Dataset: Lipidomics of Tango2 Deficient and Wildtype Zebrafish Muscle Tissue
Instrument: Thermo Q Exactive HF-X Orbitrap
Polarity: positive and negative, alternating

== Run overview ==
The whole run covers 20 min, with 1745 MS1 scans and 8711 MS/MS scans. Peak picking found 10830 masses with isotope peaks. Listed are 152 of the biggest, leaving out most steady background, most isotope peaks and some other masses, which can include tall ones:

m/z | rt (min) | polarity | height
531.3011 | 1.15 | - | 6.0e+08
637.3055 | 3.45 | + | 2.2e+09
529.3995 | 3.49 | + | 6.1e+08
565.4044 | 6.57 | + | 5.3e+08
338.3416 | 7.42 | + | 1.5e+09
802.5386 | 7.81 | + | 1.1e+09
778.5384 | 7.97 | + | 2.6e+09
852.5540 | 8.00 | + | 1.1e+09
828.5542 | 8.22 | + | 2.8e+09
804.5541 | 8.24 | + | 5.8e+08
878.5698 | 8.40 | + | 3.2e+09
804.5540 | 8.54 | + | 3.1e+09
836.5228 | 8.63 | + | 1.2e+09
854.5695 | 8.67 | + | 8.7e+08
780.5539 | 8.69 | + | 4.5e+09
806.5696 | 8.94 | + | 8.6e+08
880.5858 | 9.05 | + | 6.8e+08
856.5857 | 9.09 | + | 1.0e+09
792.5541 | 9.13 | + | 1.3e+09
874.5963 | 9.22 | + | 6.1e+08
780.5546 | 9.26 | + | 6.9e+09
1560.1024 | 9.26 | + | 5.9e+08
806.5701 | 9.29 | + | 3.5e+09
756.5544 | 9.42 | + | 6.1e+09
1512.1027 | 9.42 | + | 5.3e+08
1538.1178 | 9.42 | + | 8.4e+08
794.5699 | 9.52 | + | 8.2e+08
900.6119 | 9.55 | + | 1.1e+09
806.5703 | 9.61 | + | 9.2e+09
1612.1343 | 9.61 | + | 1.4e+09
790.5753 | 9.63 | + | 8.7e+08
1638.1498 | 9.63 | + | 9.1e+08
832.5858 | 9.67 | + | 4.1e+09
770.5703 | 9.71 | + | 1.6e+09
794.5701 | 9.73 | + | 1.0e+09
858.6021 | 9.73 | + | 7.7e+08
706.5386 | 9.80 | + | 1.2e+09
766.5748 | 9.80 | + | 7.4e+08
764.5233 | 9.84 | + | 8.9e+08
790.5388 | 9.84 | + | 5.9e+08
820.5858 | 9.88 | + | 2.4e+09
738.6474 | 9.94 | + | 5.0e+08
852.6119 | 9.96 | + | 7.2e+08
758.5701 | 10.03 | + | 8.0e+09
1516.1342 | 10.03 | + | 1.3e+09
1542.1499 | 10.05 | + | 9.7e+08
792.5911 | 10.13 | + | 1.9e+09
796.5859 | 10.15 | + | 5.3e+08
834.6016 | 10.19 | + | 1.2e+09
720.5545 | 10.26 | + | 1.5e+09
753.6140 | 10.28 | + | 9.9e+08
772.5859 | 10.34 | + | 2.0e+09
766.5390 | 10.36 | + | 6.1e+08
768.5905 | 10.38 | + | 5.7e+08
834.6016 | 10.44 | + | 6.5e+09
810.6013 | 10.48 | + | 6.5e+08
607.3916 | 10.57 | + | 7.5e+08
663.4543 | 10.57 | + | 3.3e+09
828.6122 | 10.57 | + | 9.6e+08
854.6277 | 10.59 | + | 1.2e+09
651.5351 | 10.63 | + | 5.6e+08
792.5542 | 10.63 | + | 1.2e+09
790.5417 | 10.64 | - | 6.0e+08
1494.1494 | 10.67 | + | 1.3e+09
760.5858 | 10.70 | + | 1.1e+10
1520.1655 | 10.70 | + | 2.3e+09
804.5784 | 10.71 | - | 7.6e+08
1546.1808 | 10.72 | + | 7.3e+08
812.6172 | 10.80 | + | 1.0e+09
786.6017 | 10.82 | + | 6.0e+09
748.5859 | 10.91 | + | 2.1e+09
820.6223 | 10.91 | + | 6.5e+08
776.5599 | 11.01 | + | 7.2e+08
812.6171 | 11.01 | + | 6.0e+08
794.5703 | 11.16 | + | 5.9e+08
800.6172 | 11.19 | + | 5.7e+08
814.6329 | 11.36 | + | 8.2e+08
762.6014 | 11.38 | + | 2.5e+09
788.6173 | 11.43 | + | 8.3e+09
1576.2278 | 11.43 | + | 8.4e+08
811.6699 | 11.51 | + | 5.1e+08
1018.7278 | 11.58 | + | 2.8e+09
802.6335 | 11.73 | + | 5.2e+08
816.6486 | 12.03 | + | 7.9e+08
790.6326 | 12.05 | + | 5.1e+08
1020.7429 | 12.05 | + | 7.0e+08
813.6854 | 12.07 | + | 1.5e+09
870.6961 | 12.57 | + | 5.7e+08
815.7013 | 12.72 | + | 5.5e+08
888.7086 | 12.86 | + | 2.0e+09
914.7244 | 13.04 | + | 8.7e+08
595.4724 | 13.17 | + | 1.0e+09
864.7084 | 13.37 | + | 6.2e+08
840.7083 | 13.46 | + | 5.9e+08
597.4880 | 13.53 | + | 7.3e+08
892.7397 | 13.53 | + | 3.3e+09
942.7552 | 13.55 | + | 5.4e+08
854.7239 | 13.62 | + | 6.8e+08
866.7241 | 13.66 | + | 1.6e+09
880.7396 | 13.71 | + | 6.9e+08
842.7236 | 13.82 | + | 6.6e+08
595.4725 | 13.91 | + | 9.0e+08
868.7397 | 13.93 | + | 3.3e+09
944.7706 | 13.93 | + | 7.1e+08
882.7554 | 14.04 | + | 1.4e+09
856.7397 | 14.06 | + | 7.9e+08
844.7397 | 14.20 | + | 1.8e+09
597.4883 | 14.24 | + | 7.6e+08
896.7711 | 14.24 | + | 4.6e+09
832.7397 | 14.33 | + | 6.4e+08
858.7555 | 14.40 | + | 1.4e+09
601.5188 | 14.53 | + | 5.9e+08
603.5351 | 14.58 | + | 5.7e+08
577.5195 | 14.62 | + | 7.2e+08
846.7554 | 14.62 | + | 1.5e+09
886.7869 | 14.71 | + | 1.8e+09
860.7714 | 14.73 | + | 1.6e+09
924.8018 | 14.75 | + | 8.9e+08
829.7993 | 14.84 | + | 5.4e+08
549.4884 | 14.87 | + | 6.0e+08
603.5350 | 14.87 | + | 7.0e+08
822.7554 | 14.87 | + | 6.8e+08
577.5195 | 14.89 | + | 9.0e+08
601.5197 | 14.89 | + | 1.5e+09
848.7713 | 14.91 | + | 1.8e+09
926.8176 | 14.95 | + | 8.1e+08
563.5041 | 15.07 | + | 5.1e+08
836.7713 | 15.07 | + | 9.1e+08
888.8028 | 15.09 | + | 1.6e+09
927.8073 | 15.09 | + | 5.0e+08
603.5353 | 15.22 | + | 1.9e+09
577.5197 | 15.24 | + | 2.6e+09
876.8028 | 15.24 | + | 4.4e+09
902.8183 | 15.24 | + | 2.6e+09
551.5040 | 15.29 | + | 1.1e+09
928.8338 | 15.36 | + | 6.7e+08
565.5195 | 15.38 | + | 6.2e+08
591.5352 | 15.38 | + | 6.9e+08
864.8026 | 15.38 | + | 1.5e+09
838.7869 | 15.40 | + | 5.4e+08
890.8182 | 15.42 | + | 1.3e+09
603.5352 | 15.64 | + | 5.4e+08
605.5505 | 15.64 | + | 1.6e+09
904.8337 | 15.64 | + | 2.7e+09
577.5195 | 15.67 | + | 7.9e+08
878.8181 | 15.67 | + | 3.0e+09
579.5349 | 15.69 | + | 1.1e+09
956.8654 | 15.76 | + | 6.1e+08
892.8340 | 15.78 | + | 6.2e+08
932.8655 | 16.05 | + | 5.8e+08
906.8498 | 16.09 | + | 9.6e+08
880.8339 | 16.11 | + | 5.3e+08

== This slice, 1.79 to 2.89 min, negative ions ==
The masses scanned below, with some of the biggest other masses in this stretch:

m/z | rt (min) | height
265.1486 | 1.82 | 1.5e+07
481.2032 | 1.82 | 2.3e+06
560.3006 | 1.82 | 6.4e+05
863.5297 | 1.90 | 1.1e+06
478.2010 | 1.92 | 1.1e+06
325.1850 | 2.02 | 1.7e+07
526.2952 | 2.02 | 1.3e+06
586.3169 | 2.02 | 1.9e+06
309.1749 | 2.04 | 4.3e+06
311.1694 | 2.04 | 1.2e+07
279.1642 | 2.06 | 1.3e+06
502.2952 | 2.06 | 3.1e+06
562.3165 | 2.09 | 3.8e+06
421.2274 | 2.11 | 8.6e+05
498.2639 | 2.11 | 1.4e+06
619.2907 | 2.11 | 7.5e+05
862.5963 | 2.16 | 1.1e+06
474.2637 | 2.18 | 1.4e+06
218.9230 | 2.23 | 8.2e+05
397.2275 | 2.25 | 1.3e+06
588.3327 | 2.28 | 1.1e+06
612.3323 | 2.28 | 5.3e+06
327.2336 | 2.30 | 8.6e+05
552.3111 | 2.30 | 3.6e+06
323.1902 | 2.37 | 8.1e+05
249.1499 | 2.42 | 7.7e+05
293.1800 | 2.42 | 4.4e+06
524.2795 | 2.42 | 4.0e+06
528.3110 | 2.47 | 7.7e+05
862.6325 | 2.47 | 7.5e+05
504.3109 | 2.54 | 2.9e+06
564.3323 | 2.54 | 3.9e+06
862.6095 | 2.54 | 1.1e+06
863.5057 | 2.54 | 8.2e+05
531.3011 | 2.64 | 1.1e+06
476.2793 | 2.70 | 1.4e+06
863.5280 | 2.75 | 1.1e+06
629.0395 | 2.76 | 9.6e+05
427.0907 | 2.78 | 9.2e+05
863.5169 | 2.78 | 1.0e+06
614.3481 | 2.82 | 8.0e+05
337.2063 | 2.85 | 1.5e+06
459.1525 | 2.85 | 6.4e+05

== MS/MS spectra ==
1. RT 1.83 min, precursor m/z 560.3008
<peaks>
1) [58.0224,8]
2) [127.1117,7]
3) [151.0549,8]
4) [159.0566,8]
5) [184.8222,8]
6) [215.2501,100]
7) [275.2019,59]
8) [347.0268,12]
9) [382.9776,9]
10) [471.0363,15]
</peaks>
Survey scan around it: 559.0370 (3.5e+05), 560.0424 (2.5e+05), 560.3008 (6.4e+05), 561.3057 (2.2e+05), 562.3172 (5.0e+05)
Ion formula probably C27H47NO9P-. This scan alone may not settle the call.

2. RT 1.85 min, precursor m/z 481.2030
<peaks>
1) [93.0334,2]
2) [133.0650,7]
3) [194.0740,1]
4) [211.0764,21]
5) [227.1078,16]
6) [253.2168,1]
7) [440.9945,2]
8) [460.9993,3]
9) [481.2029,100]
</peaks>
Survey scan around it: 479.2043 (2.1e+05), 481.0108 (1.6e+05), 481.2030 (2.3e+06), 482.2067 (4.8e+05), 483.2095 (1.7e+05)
Tentatively bis[4-[2-(4-hydroxyphenyl)propan-2-yl]phenyl] carbonate, CC(C)(c1ccc(O)cc1)c1ccc(OC(=O)Oc2ccc(C(C)(C)c3ccc(O)cc3)cc2)cc1 (C31H30O5, [M-H]-).
Chance of each structure for C31H30O5 [M-H]-: bis[4-[2-(4-hydroxyphenyl)propan-2-yl]phenyl] carbonate, CC(C)(c1ccc(O)cc1)c1ccc(OC(=O)Oc2ccc(C(C)(C)c3ccc(O)cc3)cc2)cc1 (64%); something else (36%)
Annotated peaks: 481.2029 C31H29O5- (precursor); 227.1078 C15H15O2-; 211.0764 C14H11O2-

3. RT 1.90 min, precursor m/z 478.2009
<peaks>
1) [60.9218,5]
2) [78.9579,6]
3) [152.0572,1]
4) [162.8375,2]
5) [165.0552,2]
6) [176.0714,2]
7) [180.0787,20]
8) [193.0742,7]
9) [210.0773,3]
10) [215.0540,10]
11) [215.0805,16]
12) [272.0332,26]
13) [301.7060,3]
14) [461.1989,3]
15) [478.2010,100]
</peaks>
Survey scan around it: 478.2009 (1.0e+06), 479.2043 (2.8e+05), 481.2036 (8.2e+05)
Ion formula probably C24H33NO7P-.

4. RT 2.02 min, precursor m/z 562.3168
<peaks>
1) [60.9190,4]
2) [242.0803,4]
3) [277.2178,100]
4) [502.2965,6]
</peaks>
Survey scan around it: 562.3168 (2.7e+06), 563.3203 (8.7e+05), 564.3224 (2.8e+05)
LPC 18:3, C26H48NO7P, [M+HCOO]-; lysophosphatidylcholine by its class-specific fragments. Double-bond position and branching are not determined.
Annotated peaks: 502.2965 C25H45NO7P-; 277.2178 C18H29O2-; 242.0803 C7H17NO6P-

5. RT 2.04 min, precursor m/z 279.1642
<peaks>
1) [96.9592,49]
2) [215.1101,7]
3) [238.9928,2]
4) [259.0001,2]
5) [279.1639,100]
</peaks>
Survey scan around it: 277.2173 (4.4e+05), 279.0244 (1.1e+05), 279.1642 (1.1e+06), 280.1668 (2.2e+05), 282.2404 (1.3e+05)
Ion C13H27O4S-, likely [M-H]- of C13H28O4S; structure open.

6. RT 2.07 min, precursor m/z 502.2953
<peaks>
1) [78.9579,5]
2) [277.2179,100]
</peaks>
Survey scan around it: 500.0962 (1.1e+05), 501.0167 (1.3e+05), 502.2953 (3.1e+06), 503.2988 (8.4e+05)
Ion C25H45NO7P-, likely [M-H]- of C25H46NO7P; structure open. Likely class: Glycerophospholipids.
Chance of each structure for C25H46NO7P [M-H]-: CCC=CCC=CCC=CCCCCCCCC(=O)OCC(O)COP(=O)(O)OCCN(C)C (43%); something else (57%)
Annotated peaks: 277.2179 C18H29O2-

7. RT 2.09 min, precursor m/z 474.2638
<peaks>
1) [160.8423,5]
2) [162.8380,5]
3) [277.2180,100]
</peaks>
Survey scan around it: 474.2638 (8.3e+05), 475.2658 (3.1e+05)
lysophosphatidylethanolamine; LPE 18:3; C23H42NO7P; [M-H]-.
Annotated peaks: 277.2180 C18H29O2-

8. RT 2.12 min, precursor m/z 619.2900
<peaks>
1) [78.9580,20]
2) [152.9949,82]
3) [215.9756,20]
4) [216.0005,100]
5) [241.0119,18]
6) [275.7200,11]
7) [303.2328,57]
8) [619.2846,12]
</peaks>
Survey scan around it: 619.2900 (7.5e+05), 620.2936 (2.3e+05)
Fragments are those of a lysophosphatidylinositol. Mass fits LPI 20:4, C29H49O12P, as [M-H]-. Double-bond position and branching are not determined.
Annotated peaks: 619.2846 C29H48O12P- (precursor); 241.0119 C6H10O8P-

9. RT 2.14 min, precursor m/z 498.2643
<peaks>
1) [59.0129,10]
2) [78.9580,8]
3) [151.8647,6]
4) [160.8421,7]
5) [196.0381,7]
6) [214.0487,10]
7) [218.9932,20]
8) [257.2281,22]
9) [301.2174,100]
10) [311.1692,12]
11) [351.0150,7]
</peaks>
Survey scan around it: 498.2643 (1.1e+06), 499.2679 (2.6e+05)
[M-H]- of LPE 20:5, C25H42NO7P (rule-based lipid annotation). Double-bond position and branching are not determined.
Annotated peaks: 257.2281 C19H29-; 214.0487 C5H13NO6P-; 196.0381 C5H11NO5P-

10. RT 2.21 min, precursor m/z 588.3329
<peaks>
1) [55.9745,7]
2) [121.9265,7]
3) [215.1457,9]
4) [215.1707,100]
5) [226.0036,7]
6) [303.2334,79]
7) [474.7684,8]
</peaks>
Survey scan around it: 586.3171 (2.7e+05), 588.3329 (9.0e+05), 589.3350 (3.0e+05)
Ion formula C29H51NO9P-; adduct and structure open. This scan alone may not settle the call. Some main peaks are unassigned, so the spectrum may be mixed.

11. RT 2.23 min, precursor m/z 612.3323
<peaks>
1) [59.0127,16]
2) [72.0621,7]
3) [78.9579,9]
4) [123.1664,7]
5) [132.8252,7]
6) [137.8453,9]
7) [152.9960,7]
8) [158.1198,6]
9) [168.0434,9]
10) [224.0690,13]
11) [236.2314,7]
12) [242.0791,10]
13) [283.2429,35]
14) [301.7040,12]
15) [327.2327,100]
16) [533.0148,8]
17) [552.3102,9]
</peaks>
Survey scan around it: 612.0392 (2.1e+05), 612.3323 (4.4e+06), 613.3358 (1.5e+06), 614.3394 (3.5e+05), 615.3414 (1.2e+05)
Lipid: LPC 22:6 (C30H50NO7P, [M+HCOO]-).
Annotated peaks: 552.3102 C29H47NO7P-; 327.2327 C15H36O5P-; 224.0690 C11H12O5-•; 168.0434 C4H11NO4P-; 158.1198 C8H16NO2-; 152.9960 C3H6O5P-

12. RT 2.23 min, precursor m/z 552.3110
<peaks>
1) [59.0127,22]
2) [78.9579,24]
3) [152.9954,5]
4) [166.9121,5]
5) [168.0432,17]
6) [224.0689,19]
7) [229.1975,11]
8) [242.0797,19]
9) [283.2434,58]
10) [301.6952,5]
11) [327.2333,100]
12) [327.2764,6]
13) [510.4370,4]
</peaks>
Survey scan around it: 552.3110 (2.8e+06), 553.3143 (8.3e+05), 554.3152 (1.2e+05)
Ion C29H47NO7P-, likely [M-H]- of C29H48NO7P; structure open. Likely class: Glycerophospholipids.
Chance of each structure for C29H48NO7P [M-H]-: CCC=CCC=CCC=CCC=CCC=CCC=CCCC(=O)OCC(O)COP(=O)(O)OCCN(C)C (in silico) (13%); something else (87%)
Annotated peaks: 327.2333 C22H31O2-; 283.2434 C21H31-; 229.1975 C17H25-; 168.0432 C4H11NO4P-

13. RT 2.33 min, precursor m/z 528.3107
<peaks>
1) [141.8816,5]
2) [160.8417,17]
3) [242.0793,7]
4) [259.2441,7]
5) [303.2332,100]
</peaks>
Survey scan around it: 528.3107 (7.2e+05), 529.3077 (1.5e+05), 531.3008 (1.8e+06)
Ion C27H47NO7P-, likely [M-H]- of C27H48NO7P; structure open. Likely class: Glycerophospholipids. This scan alone may not settle the call.
Annotated peaks: 303.2332 C20H31O2-; 259.2441 C19H31-

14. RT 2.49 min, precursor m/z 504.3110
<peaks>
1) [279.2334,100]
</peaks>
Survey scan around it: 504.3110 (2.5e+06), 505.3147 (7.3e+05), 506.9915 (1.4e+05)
Ion C25H47NO7P-, likely [M-H]- of C25H48NO7P; structure open. Likely class: Glycerophospholipids.
Chance of each structure for C25H48NO7P [M-H]-: CCCCCC=CCC=CCCCCCCCC(=O)OCC(O)COP(=O)(O)OCCN(C)C (in silico) (13%); CCCCCC=CCC=CCCCCCCCC(=O)OC(CO)COP(=O)(O)OCCN(C)C (13%); something else (74%)
Annotated peaks: 279.2334 C18H31O2-

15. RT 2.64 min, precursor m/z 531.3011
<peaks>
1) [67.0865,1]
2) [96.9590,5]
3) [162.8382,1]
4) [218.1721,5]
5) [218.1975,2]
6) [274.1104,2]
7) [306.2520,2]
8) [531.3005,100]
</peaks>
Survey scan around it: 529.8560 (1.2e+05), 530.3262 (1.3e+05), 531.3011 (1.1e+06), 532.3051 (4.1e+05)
Ion formula probably C27H47O8S-.

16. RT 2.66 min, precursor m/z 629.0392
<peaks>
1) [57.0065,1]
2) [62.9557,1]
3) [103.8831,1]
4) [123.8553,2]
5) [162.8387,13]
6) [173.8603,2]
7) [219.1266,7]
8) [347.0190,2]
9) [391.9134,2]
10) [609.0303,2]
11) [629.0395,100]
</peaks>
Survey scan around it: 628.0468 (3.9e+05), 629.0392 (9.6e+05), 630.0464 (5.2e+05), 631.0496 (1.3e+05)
Likely inorganic or metal-containing ion.

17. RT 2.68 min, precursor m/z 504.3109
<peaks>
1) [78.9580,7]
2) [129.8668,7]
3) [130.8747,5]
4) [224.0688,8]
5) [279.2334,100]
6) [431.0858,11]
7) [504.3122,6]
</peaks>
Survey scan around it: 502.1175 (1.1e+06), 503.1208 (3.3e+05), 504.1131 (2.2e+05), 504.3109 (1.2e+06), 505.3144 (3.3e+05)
Ion formula probably C25H47NO7P-. This ion alone may not settle the call.
Annotated peaks: 504.3122 C25H47NO7P- (precursor); 279.2334 C18H31O2-

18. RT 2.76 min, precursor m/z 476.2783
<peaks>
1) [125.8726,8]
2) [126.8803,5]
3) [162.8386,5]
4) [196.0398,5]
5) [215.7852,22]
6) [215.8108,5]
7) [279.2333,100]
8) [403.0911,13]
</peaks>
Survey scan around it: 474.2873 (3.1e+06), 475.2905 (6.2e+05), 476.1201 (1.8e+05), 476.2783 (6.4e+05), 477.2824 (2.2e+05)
LPE 18:2, C23H44NO7P, [M-H]-; lysophosphatidylethanolamine by its class-specific fragments.
Annotated peaks: 279.2333 C18H31O2-; 196.0398 C5H11NO5P-

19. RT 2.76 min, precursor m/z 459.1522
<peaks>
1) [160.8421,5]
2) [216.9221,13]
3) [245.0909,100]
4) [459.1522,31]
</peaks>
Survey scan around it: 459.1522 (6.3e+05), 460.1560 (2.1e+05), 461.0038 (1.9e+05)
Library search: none. Ranked ion formulas (unconfirmed): C21H23N4O8- 0.09.

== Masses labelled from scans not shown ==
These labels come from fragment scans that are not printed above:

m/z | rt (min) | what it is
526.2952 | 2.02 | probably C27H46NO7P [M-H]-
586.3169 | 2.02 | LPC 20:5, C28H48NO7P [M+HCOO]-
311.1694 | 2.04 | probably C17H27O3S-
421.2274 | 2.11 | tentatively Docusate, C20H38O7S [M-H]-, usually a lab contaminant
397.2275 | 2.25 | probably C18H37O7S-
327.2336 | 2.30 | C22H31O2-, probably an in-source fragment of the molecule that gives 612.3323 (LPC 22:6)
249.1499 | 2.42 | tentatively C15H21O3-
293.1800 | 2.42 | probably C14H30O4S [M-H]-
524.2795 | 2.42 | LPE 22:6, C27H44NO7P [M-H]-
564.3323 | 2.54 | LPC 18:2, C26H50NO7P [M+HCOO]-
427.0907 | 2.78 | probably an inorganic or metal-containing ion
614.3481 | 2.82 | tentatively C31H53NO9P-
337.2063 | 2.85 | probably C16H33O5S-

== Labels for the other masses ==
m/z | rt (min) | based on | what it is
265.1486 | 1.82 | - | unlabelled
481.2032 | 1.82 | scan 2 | tentatively bis[4-[2-(4-hydroxyphenyl)propan-2-yl]phenyl] carbonate, C31H30O5 [M-H]-, usually a lab contaminant
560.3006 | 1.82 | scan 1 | tentatively C27H47NO9P-
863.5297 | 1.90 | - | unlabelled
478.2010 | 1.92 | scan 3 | tentatively C24H33NO7P-
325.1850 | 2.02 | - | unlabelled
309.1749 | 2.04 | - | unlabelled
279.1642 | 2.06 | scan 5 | probably C13H28O4S [M-H]-
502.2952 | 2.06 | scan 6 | probably C25H46NO7P [M-H]-
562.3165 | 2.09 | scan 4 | LPC 18:3, C26H48NO7P [M+HCOO]-
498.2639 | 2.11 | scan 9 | LPE 20:5, C25H42NO7P [M-H]-
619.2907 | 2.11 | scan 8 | LPI 20:4, C29H49O12P [M-H]-
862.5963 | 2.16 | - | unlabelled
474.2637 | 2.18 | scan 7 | LPE 18:3, C23H42NO7P [M-H]-
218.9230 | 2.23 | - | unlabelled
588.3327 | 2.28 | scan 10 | probably C29H51NO9P- (the spectrum may be mixed)
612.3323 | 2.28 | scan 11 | LPC 22:6, C30H50NO7P [M+HCOO]-
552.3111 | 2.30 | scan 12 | probably C29H48NO7P [M-H]-
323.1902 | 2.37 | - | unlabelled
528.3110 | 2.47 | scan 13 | probably C27H48NO7P [M-H]-
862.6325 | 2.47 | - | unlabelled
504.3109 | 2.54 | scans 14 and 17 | probably C25H48NO7P [M-H]-
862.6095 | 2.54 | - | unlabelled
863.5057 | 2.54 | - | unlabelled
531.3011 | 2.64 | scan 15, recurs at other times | tentatively C27H47O8S- (perhaps background, or a peak's tail)
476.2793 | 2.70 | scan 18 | LPE 18:2, C23H44NO7P [M-H]-
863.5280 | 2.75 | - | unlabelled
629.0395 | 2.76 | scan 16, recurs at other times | probably an inorganic or metal-containing ion (perhaps background, or a peak's tail)
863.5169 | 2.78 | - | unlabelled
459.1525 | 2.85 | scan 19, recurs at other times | unlabelled (perhaps background, or a peak's tail)

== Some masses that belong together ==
- At 2.28 min, 2 masses probably come from one molecule, LPC 22:6 (C30H50NO7P): 612.3323 [M+HCOO]- and 327.2336 fragment.